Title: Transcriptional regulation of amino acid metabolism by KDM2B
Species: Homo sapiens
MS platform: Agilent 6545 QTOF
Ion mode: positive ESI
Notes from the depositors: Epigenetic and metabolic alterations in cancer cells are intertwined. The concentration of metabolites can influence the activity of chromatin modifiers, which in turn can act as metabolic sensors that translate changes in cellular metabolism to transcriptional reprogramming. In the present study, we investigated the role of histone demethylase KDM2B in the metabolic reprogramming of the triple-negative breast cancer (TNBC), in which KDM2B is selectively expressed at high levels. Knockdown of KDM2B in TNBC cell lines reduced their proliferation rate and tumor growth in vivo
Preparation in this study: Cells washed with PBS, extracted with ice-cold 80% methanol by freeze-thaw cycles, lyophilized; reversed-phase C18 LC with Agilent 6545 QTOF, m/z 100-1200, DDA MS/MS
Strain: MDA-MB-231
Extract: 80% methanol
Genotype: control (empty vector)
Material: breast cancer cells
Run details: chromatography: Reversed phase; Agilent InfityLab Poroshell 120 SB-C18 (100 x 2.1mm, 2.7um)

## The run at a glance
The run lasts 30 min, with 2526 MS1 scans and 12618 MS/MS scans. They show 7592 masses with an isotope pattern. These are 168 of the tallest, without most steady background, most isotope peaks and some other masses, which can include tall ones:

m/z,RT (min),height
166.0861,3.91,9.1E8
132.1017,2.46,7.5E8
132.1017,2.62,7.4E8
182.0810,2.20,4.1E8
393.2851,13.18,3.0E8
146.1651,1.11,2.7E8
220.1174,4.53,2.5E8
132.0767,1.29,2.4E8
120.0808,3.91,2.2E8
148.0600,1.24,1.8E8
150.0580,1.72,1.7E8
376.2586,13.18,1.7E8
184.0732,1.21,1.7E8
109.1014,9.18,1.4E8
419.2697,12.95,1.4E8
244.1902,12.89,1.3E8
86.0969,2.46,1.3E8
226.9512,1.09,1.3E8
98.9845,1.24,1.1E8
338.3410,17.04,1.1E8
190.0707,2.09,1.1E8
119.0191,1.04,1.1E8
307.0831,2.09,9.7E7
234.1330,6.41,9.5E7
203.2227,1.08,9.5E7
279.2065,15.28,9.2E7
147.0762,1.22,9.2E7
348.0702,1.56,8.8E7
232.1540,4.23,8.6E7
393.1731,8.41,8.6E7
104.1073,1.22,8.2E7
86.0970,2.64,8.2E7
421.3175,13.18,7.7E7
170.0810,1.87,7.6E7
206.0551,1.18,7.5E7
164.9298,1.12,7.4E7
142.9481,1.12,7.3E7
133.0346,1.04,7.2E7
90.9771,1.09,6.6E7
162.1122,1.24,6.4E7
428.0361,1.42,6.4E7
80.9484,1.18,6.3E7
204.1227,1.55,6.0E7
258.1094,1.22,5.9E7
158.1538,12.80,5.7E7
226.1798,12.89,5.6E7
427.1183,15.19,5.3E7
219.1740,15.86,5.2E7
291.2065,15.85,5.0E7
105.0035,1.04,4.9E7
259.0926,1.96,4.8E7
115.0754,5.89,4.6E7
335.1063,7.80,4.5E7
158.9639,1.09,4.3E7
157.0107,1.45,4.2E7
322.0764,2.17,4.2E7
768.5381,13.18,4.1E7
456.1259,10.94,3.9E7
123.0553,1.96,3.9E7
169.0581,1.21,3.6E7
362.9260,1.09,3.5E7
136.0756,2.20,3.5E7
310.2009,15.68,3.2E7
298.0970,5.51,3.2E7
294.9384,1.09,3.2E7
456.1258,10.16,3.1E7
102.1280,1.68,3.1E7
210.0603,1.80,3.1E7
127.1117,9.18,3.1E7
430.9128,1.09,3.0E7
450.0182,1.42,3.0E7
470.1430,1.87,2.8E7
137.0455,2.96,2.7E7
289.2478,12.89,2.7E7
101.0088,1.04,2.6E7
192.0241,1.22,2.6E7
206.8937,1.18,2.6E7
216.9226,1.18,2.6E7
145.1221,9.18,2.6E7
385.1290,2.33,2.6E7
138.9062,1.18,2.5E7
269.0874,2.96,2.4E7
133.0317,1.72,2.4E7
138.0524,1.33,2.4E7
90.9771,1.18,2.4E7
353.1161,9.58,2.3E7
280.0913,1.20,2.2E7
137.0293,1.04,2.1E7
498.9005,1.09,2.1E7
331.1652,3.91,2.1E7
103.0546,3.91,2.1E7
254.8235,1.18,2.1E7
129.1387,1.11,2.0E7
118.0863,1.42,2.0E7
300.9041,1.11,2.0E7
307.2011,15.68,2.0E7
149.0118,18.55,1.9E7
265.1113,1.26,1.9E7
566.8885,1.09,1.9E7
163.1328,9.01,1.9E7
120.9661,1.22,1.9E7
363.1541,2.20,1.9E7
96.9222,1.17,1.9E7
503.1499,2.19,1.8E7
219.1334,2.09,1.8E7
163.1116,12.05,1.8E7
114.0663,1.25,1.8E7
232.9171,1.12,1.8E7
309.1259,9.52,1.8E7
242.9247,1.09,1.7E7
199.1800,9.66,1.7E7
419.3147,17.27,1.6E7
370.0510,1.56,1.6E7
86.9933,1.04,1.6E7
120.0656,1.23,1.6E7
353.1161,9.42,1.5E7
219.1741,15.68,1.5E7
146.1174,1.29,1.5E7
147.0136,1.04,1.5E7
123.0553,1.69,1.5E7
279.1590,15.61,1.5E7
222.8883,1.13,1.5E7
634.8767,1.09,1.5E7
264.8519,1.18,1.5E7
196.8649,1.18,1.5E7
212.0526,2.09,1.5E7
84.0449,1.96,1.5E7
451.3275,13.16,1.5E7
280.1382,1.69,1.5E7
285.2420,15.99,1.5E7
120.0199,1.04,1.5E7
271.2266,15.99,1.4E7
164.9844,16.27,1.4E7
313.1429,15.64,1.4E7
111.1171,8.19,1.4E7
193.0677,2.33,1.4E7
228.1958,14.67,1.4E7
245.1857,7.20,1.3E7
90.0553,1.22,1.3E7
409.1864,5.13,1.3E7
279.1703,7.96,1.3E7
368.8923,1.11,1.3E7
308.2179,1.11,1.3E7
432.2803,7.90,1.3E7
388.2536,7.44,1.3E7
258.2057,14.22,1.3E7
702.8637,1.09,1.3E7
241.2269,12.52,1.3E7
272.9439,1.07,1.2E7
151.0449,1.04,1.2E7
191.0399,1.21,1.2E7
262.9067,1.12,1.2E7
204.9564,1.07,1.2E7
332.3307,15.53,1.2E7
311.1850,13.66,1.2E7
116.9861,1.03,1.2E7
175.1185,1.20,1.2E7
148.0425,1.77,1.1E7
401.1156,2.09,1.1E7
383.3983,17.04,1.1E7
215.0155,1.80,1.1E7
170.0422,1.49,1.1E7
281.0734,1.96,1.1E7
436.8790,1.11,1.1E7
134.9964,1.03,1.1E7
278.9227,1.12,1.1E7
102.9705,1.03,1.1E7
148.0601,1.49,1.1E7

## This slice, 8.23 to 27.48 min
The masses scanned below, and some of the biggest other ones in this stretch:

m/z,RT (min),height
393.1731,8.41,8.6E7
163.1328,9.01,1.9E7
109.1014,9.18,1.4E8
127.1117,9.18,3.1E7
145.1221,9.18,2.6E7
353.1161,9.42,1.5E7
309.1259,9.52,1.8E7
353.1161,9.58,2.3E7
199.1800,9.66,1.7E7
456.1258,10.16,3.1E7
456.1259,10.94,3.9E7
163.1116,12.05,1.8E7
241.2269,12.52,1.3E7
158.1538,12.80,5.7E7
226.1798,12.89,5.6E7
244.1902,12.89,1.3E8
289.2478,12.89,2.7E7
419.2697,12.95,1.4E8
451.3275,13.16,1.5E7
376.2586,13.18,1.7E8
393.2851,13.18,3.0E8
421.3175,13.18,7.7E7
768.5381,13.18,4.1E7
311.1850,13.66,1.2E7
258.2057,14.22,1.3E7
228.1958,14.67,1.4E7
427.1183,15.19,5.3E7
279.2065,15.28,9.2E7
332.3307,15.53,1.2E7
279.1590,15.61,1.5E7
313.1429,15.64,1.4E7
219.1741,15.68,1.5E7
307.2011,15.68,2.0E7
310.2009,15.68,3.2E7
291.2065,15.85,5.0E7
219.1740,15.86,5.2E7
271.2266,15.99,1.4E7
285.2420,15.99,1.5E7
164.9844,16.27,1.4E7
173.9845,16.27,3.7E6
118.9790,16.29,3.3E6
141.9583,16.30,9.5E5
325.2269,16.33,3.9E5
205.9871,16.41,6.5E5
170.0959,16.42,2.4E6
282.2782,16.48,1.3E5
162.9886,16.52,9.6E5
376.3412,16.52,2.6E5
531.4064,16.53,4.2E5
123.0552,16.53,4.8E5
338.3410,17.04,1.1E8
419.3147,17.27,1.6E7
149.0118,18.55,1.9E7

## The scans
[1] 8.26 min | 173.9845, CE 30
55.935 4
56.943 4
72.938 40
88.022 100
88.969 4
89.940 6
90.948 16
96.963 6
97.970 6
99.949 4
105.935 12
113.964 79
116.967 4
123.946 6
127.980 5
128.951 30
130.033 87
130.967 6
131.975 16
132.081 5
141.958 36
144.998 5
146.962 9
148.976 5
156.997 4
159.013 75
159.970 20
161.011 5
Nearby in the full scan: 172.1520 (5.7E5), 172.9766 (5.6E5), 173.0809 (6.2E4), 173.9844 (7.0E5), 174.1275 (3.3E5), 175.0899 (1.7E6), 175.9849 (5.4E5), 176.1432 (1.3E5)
Reads as inorganic or metal-containing ion. (p = 0.80)

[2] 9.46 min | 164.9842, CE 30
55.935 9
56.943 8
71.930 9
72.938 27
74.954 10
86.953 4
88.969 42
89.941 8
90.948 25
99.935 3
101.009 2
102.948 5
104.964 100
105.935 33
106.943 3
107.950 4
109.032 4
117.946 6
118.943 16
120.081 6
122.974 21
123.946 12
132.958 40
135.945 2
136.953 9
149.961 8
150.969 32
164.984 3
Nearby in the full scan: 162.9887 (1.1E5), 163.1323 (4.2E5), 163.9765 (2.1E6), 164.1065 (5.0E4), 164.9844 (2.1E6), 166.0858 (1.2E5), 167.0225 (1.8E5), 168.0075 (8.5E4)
Reads as inorganic or metal-containing ion. (p = 0.80)

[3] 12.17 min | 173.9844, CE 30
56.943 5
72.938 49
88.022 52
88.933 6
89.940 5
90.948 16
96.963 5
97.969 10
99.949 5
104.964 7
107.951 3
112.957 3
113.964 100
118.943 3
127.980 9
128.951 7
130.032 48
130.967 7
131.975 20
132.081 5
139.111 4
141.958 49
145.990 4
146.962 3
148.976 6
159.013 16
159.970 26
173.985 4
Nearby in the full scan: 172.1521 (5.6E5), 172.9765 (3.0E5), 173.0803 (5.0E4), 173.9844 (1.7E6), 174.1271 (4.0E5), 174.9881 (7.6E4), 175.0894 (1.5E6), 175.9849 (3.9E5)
Reads as inorganic or metal-containing ion. (p = 0.80)

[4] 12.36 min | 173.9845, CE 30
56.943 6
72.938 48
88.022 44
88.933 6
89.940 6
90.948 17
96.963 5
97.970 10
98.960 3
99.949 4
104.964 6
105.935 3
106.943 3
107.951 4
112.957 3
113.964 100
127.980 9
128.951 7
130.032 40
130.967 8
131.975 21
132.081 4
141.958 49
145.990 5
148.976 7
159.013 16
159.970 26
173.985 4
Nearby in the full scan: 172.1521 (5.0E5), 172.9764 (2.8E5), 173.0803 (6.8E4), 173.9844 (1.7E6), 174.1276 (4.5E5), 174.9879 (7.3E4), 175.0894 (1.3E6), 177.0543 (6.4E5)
Reads as inorganic or metal-containing ion. (p = 0.80)

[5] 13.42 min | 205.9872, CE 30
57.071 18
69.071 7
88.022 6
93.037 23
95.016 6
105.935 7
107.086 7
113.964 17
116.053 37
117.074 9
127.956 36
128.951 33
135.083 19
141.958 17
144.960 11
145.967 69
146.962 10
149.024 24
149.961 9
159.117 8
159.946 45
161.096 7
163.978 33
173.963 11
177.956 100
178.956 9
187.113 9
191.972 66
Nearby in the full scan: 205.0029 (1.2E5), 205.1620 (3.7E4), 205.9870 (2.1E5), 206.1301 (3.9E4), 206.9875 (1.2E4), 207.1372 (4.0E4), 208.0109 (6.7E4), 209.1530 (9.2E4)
Reads as inorganic or metal-containing ion. (p = 0.80)

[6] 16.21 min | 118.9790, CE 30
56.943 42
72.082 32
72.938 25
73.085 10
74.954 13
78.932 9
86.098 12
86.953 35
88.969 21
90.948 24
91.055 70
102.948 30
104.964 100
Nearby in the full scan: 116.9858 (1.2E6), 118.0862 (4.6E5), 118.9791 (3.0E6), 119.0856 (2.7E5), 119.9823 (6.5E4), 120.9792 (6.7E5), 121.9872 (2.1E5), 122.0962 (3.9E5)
Reads as inorganic or metal-containing ion. (p = 0.80)

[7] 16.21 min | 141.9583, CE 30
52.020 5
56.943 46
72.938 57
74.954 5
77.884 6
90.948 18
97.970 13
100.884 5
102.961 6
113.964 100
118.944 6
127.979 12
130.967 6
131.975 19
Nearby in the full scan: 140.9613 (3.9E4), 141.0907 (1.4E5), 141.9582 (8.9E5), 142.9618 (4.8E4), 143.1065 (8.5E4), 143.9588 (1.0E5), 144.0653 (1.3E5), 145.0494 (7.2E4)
Reads as inorganic or metal-containing ion. (p = 0.80)

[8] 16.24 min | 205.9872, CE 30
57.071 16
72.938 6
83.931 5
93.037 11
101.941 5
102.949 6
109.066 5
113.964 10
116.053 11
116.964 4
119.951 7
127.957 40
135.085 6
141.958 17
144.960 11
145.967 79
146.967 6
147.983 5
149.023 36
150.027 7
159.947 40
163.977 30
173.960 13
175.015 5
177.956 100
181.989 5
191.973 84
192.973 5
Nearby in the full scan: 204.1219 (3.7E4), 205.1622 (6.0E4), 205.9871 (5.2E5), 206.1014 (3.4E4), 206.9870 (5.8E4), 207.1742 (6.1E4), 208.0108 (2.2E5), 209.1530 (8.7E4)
Reads as inorganic or metal-containing ion. (p = 0.80)

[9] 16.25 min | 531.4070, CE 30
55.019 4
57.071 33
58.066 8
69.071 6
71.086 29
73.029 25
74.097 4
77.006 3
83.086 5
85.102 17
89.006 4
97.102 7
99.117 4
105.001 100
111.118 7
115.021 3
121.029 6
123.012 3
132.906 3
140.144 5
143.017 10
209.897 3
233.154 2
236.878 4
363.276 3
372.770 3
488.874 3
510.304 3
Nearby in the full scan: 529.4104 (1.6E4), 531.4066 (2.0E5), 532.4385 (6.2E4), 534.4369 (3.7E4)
[M+H]+ of C30H58O5S; probably CCCCCCCCCCCCOC(=O)CCSCCC(=O)OCCCCCCC(O)CCCCC or a near isomer. (p = 0.84).
Assigned peaks:
  m/z 143.017 C6H7O2S+
  m/z 121.029 C7H5O2+
  m/z 111.118 C8H15+
  m/z 105.001 C3H5O2S+
  m/z 97.102 C7H13+
  m/z 89.006 C3H5OS+
  m/z 85.102 C6H13+
  m/z 83.086 C6H11+
  m/z 73.029 C3H5O2+
  m/z 71.086 C5H11+
  m/z 69.071 C5H9+
  m/z 57.071 C4H9+
  m/z 55.019 C3H3O+

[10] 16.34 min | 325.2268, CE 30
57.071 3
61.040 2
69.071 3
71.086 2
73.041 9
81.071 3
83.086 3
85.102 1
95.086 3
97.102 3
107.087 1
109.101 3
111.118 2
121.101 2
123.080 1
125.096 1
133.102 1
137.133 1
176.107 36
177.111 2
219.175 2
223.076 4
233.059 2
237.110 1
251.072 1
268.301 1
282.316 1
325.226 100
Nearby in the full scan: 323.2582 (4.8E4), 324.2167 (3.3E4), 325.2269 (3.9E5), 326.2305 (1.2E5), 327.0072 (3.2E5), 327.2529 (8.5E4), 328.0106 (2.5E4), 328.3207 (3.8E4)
Low-mass fragments fit 109.101 C8H13+, 97.102 C7H13+, 95.086 C7H11+, 83.086 C6H11+, 81.071 C6H9+, 71.086 C5H11+.

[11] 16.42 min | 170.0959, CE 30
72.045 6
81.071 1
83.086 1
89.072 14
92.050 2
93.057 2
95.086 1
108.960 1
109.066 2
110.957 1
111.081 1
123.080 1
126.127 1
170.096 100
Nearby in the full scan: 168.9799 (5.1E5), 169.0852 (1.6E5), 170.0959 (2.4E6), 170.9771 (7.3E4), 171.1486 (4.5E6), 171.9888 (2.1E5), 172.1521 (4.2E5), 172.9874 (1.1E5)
Ion formula C12H12N+; adduct and structure open.

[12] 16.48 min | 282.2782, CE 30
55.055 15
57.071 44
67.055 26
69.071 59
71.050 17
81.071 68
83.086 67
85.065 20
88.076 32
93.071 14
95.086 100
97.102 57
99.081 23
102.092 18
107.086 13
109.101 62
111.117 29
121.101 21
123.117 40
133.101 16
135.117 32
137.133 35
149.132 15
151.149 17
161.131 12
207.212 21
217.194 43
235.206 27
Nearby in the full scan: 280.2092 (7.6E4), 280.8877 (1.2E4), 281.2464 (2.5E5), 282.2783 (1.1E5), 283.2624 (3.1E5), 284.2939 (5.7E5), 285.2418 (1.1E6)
Best ion formula, uncertain: C18H36NO+. This ion alone may not settle the call. (p = 0.90).
Assigned peaks:
  m/z 207.212 C15H27+ (loss of C3H9NO)
  m/z 151.149 C11H19+
  m/z 137.133 C10H17+
  m/z 135.117 C10H15+
  m/z 133.101 C10H13+
  m/z 123.117 C9H15+
  m/z 121.101 C9H13+
  m/z 111.117 C8H15+
  m/z 109.101 C8H13+
  m/z 107.086 C8H11+
  m/z 102.092 C5H12NO+
  m/z 99.081 C6H11O+
  m/z 97.102 C7H13+
  m/z 95.086 C7H11+
  m/z 93.071 C7H9+
  m/z 88.076 C4H10NO+
  m/z 85.065 C5H9O+
  m/z 83.086 C6H11+
  m/z 81.071 C6H9+
  m/z 71.050 C4H7O+
  m/z 69.071 C5H9+
  m/z 67.055 C5H7+
  m/z 57.071 C4H9+
  m/z 55.055 C4H7+

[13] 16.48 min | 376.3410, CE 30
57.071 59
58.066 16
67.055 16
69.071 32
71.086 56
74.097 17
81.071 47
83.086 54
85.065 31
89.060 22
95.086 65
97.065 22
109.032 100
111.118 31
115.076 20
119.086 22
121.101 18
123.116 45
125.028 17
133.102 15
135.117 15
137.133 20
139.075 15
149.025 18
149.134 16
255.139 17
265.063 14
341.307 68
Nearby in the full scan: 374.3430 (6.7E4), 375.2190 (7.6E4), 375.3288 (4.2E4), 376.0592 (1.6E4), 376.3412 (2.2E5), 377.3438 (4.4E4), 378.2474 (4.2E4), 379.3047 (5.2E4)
Ion formula C21H46NO4+; adduct and structure open. (p = 1.00). Class: Glycerolipids.
Assigned peaks:
  m/z 341.307 C21H41O3+ (loss of H2O + NH3)
  m/z 149.134 C11H17+
  m/z 139.075 C8H11O2+
  m/z 137.133 C10H17+
  m/z 135.117 C10H15+
  m/z 133.102 C10H13+
  m/z 123.116 C9H15+
  m/z 121.101 C9H13+
  m/z 119.086 C9H11+
  m/z 115.076 C6H11O2+
  m/z 111.118 C8H15+
  m/z 97.065 C6H9O+
  m/z 95.086 C7H11+
  m/z 85.065 C5H9O+
  m/z 83.086 C6H11+
  m/z 81.071 C6H9+
  m/z 71.086 C5H11+
  m/z 69.071 C5H9+
  m/z 67.055 C5H7+
  m/z 57.071 C4H9+

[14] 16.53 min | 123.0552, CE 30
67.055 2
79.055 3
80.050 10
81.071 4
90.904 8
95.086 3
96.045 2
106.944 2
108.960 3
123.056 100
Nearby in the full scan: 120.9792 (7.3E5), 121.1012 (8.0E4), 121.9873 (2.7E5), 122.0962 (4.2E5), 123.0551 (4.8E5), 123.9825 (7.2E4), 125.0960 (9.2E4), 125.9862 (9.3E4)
[M+H]+ of C6H6N2O, probably Nicotinamide, NC(=O)c1cccnc1.

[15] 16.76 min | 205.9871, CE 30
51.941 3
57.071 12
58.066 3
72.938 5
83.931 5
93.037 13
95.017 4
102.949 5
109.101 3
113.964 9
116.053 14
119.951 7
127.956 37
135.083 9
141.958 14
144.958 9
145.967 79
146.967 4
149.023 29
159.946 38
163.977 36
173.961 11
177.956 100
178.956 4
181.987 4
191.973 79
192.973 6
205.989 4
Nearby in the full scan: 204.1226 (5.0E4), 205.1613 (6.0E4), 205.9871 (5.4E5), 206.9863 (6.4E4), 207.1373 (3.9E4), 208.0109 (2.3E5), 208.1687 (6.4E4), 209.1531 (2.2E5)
Reads as inorganic or metal-containing ion. (p = 0.80)

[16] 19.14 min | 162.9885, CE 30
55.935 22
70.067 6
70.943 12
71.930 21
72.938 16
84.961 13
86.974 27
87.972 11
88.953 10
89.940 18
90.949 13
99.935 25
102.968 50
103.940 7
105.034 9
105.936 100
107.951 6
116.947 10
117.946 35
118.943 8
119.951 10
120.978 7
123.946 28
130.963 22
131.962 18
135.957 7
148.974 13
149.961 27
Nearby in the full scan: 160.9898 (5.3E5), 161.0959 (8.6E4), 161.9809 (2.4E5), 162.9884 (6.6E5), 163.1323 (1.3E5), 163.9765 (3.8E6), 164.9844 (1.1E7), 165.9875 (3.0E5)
Reads as inorganic or metal-containing ion. (p = 0.80)

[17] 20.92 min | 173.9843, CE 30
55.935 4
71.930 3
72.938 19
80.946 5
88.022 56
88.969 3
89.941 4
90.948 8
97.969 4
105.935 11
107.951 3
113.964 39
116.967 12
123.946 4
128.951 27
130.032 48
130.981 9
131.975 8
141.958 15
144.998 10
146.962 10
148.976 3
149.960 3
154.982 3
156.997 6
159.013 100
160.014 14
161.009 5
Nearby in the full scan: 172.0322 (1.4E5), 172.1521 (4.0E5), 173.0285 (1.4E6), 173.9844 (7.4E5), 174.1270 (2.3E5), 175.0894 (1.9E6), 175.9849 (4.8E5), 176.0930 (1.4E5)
Reads as inorganic or metal-containing ion. (p = 0.80)

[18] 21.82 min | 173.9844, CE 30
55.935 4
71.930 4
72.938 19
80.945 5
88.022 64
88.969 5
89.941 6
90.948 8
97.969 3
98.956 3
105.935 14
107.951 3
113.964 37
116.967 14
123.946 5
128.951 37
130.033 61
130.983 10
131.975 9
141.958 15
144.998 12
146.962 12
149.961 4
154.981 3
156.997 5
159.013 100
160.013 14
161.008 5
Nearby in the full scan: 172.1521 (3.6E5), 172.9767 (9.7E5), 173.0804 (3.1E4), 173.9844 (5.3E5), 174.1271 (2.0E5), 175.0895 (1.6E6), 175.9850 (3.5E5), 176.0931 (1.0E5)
Reads as inorganic or metal-containing ion. (p = 0.80)

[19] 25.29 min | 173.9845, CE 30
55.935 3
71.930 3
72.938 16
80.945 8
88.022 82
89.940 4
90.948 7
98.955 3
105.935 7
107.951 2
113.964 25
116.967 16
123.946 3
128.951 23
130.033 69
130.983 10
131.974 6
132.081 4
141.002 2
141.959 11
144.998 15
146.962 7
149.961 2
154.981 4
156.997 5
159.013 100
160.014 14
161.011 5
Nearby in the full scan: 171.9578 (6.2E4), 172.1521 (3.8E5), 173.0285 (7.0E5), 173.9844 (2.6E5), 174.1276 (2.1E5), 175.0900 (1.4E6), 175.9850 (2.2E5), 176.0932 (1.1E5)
Reads as inorganic or metal-containing ion. A better scan would help confirm this. (p = 0.78)

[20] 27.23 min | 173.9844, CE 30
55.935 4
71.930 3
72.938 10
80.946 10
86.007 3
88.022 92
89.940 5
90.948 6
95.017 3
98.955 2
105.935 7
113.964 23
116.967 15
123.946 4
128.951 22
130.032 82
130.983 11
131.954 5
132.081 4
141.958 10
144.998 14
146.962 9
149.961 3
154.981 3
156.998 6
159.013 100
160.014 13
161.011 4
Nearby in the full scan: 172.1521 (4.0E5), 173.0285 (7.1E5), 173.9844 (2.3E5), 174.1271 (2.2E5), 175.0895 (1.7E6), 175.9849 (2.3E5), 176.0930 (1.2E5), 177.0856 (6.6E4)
Reads as inorganic or metal-containing ion. A better scan would help confirm this. (p = 0.78)

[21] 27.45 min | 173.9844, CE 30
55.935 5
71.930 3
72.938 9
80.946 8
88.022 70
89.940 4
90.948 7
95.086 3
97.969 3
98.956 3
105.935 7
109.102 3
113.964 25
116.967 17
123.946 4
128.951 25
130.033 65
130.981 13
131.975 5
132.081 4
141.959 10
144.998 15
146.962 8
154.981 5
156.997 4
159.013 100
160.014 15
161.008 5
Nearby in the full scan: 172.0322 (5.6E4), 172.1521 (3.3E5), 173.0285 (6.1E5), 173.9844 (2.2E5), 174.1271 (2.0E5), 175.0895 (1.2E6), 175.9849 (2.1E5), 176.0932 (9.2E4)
Reads as inorganic or metal-containing ion. A better scan would help confirm this. (p = 0.78)

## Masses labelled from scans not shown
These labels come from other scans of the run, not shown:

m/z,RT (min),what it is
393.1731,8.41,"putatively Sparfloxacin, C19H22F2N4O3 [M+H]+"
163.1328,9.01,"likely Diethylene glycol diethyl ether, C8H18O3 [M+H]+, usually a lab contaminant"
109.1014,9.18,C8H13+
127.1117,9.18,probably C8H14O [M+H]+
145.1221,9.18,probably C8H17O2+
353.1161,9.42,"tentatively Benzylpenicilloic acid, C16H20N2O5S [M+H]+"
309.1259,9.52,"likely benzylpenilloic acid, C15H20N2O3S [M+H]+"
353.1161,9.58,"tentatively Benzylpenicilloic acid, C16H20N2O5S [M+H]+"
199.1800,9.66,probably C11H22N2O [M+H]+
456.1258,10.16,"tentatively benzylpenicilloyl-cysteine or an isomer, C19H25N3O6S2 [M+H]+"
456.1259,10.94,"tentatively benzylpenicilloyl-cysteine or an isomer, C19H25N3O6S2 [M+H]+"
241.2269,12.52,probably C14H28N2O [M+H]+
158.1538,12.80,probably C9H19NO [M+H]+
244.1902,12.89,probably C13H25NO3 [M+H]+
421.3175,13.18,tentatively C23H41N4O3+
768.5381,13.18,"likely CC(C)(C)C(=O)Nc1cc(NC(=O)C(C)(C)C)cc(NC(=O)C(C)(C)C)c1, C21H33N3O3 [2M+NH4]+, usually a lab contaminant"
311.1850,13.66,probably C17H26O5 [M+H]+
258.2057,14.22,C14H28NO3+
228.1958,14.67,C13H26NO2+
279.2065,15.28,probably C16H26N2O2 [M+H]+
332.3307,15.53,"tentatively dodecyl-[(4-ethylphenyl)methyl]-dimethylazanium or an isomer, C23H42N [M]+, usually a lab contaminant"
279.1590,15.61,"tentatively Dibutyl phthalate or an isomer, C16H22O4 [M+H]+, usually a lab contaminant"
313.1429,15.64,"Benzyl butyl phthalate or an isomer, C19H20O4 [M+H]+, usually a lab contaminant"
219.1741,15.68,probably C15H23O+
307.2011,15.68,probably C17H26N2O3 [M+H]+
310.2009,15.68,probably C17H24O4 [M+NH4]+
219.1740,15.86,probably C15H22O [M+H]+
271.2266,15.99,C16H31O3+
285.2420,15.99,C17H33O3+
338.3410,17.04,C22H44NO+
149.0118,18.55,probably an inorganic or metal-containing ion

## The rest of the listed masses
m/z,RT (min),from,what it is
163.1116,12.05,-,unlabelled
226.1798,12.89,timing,probably [M+H-H2O]+ of the molecule that gives 244.1902 (C13H25NO3)
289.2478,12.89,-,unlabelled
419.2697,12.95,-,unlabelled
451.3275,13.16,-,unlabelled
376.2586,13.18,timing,"probably [M+H]+ of the molecule that gives 768.5381 (C21H33N3O3), usually a lab contaminant"
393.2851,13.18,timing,"probably [M+NH4]+ of the molecule that gives 768.5381 (C21H33N3O3), usually a lab contaminant"
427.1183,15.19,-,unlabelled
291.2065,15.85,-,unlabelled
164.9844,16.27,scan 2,probably an inorganic or metal-containing ion
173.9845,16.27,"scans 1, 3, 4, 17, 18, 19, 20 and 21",probably an inorganic or metal-containing ion
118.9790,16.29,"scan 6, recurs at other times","probably an inorganic or metal-containing ion (perhaps background, or a peak's tail)"
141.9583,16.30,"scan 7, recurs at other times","probably an inorganic or metal-containing ion (perhaps background, or a peak's tail)"
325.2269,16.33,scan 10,unlabelled
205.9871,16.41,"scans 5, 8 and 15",probably an inorganic or metal-containing ion
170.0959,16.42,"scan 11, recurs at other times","probably C12H12N+ (perhaps background, or a peak's tail)"
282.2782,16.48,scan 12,tentatively C18H36NO+
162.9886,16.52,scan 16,probably an inorganic or metal-containing ion
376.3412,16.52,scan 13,C21H46NO4+
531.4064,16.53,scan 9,"likely CCCCCCCCCCCCOC(=O)CCSCCC(=O)OCCCCCCC(O)CCCCC or an isomer, C30H58O5S [M+H]+, usually a lab contaminant"
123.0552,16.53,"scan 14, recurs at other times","likely Nicotinamide, C6H6N2O [M+H]+ (perhaps background, or a peak's tail)"
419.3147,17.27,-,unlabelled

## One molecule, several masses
- At 12.89 min, 2 masses probably come from one molecule, C13H25NO3: 244.1902 [M+H]+ and 226.1798 [M+H-H2O]+.
- At 13.18 min, 3 masses probably come from one molecule, likely CC(C)(C)C(=O)Nc1cc(NC(=O)C(C)(C)C)cc(NC(=O)C(C)(C)C)c1 (C21H33N3O3), usually a lab contaminant: 768.5381 [2M+NH4]+, 376.2586 [M+H]+ and 393.2851 [M+NH4]+.